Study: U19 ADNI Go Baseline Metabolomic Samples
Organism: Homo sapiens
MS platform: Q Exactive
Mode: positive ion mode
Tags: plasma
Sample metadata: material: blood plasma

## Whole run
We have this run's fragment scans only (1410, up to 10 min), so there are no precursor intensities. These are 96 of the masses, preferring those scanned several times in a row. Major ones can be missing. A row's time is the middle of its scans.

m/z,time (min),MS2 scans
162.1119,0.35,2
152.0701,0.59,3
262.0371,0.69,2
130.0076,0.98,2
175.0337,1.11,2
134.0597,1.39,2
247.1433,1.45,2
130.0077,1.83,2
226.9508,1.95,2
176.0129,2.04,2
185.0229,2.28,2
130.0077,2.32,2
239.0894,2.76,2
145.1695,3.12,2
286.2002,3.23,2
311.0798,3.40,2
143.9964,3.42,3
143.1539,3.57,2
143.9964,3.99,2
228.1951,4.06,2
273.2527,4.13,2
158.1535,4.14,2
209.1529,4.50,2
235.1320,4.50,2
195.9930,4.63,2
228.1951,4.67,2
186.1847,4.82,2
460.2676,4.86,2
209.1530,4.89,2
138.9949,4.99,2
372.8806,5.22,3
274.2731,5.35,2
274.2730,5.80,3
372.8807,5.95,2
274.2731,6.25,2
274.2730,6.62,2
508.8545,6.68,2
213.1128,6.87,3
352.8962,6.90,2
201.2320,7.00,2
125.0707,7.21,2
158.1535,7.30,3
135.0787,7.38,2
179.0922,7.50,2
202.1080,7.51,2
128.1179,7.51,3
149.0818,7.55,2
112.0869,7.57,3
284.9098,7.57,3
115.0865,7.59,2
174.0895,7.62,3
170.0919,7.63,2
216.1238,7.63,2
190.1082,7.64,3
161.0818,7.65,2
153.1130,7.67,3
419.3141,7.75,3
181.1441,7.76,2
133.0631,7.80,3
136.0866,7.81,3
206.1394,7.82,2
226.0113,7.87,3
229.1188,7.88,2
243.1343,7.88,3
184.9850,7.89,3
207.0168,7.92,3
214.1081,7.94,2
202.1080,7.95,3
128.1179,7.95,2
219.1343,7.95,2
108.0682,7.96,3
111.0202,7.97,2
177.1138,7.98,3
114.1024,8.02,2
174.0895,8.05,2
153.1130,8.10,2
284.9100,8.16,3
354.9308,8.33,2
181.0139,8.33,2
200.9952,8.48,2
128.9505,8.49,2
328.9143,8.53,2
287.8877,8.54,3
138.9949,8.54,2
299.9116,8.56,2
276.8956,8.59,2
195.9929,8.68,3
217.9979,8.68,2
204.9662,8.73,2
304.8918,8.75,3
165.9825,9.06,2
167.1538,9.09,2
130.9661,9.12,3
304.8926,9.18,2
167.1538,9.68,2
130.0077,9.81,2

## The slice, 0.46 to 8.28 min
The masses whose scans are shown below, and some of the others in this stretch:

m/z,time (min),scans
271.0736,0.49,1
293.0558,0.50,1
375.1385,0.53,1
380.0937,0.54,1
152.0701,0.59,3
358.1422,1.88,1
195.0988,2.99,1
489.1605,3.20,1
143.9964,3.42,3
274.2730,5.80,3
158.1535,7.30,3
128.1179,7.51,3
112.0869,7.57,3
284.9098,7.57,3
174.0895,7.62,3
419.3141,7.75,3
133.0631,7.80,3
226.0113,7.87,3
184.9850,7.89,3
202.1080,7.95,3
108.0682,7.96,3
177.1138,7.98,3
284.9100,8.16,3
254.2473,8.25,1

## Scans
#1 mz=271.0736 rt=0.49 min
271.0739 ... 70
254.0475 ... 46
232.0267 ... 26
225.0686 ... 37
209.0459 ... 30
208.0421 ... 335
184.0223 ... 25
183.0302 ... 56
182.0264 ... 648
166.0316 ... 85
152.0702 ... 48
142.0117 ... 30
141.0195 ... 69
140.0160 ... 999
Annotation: [M+H]+ of C11H14N2O4S, probably 3-(Cystein-S-yl)paracetamol, CC(=O)Nc1ccc(O)c(SCC(N)C(=O)O)c1. Likely class: Carboxylic acids and derivatives.
Annotated peaks: 140.0160 C6H6NOS+ | 152.0702 C8H10NO2+ | 166.0316 C8H8NOS+ | 182.0264 C8H8NO2S+ (C3H7NO2 lost) | 208.0421 C10H10NO2S+ (CH5NO2 lost) | 254.0475 C11H12NO4S+ (NH3 lost) | 271.0739 C11H15N2O4S+ (precursor)
Candidates for C11H14N2O4S [M+H]+, with the chance of each: 3-(Cystein-S-yl)paracetamol, CC(=O)Nc1ccc(O)c(SCC(N)C(=O)O)c1, p=76% | something else, p=24%

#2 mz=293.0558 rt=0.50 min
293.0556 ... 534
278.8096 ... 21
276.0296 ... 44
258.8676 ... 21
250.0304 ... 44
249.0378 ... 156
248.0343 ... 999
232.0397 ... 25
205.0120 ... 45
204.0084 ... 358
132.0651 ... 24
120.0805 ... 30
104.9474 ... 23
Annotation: Comes out with scan 1, and together they fit one molecule, C11H14N2O4S, as [M+H]+ there and [M+Na]+ here. [M+Na]+ of C11H14N2O4S, probably 3-(Cystein-S-yl)paracetamol, CC(=O)Nc1ccc(O)c(SCC(N)C(=O)O)c1.
Annotated peaks: 204.0084 C8H7NNaO2S+ (C3H7NO2 lost) | 248.0343 C10H11NNaO3S+ (CH3NO lost) | 276.0296 C11H11NNaO4S+ (NH3 lost) | 293.0556 C11H14N2NaO4S+ (precursor)
Candidates for C11H14N2O4S [M+Na]+, with the chance of each: 3-(Cystein-S-yl)paracetamol, CC(=O)Nc1ccc(O)c(SCC(N)C(=O)O)c1, p=73% | something else, p=27%

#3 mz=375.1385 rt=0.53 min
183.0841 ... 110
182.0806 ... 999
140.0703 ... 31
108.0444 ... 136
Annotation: [M+NH4]+ of C15H19NO9; a weak lead is COc1cc(NC(C)=O)ccc1OC1OC(C(=O)O)C(O)C(O)C1O or something close to it. Likely class: Organooxygen compounds.
Annotated peaks: 108.0444 C6H6NO+ | 182.0806 C9H12NO3+

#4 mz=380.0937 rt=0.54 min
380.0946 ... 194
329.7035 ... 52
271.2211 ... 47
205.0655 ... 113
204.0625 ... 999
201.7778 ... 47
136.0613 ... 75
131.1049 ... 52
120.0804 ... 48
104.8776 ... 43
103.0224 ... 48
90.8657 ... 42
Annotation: Comes out with scan 3, and the two masses fit one molecule, C15H19NO9, as [M+NH4]+ there and [M+Na]+ here. The ion is then C15H19NNaO9+.
Annotated peaks: 120.0804 C8H10N+ | 204.0625 C9H11NNaO3+ | 380.0946 C15H19NNaO9+ (precursor)

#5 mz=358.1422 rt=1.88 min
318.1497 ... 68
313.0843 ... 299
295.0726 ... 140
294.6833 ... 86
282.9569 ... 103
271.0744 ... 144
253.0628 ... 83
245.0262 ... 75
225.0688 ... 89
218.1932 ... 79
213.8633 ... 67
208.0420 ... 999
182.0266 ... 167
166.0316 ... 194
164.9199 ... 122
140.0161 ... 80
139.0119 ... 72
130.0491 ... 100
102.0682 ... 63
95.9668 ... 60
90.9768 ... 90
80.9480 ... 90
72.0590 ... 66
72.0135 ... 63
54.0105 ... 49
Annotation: Ion formula probably C15H24N3O5S+.
Annotated peaks: 130.0491 C5H8NO3+ | 140.0161 C6H6NOS+ | 166.0316 C8H8NOS+ | 182.0266 C8H8NO2S+ | 208.0420 C10H10NO2S+ | 225.0688 C10H13N2O2S+ | 253.0628 C11H13N2O3S+ | 271.0744 C11H15N2O4S+ (C4H9NO lost) | 313.0843 C13H17N2O5S+ (C2H7N lost)
Candidates for C15H20N2O5S [M+NH4]+, with the chance of each: CCOC(=O)C(CSc1cc(NC(C)=O)ccc1O)NC(C)=O (in silico), p=11% | something else, p=89%

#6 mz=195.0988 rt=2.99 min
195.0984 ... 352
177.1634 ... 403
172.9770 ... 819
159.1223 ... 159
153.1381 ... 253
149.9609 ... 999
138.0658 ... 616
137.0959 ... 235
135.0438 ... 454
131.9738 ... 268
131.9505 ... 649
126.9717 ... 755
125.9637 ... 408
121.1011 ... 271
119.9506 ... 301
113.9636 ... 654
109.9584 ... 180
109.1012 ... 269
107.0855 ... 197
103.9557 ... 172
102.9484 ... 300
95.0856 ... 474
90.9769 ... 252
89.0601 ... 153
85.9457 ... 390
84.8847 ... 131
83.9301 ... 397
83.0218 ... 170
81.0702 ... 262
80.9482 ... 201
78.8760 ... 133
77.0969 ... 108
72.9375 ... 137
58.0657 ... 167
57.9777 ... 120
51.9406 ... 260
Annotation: The ion is C9H16NaO3+. Another ion of the same compound would help confirm this. Some main peaks are unassigned, so the spectrum may be mixed.

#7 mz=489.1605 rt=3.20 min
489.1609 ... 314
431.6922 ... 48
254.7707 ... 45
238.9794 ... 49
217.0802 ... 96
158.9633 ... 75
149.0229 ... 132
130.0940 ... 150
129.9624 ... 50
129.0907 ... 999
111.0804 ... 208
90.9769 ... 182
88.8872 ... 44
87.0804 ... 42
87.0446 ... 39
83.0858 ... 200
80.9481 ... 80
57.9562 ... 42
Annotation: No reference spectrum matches. Formula: undetermined. By mass alone: 129.0907 C7H13O2+, 111.0804 C7H11O+, 83.0858 C6H11+.

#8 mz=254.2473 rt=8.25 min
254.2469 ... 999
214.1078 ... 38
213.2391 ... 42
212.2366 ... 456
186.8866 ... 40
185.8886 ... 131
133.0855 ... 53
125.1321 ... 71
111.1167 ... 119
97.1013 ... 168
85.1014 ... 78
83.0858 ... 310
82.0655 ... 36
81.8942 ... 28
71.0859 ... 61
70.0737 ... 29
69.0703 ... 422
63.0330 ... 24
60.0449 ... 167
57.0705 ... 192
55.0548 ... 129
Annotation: Likely formula C16H31NO ([M+H]+, ion C16H32NO+).
Annotated peaks: 55.0548 C4H7+ | 57.0705 C4H9+ | 60.0449 C2H6NO+ | 69.0703 C5H9+ | 71.0859 C5H11+ | 82.0655 C5H8N+ | 83.0858 C6H11+ | 85.1014 C6H13+ | 97.1013 C7H13+ | 111.1167 C8H15+ | 125.1321 C9H17+ | 212.2366 C14H30N+ (C2H2O lost) | 254.2469 C16H32NO+ (precursor)

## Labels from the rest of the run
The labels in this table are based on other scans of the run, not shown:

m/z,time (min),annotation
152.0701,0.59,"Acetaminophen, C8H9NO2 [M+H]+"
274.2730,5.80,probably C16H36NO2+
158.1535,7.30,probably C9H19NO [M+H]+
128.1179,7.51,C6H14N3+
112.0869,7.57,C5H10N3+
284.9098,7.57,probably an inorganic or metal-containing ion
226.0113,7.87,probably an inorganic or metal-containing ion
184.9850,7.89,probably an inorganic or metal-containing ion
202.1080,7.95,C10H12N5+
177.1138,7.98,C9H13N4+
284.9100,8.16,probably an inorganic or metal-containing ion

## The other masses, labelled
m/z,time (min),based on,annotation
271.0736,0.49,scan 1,"likely 3-(Cystein-S-yl)paracetamol, C11H14N2O4S [M+H]+"
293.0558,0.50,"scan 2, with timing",probably [M+Na]+ of the molecule that gives 271.0736 (likely 3-(Cystein-S-yl)paracetamol)
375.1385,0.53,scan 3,"tentatively COc1cc(NC(C)=O)ccc1OC1OC(C(=O)O)C(O)C(O)C1O or an isomer, C15H19NO9 [M+NH4]+"
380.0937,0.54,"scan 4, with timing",probably [M+Na]+ of the molecule that gives 375.1385 (tentatively COc1cc(NC(C)=O)ccc1OC1OC(C(=O)O)C(O)C(O)C1O or an isomer)
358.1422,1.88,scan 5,tentatively C15H24N3O5S+
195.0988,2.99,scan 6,probably C9H16NaO3+ (the spectrum may be mixed)
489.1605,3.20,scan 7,unassigned
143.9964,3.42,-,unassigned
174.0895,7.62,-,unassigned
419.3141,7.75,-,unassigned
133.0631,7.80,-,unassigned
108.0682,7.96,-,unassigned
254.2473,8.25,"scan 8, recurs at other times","probably C16H31NO [M+H]+ (perhaps background, or a peak's tail)"

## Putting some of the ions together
- At 0.49 min, 2 masses probably come from one molecule, likely 3-(Cystein-S-yl)paracetamol (C11H14N2O4S): 271.0736 [M+H]+ and 293.0558 [M+Na]+.
- At 0.53 min, 2 masses probably come from one molecule, tentatively COc1cc(NC(C)=O)ccc1OC1OC(C(=O)O)C(O)C(O)C1O or an isomer (C15H19NO9): 375.1385 [M+NH4]+ and 380.0937 [M+Na]+.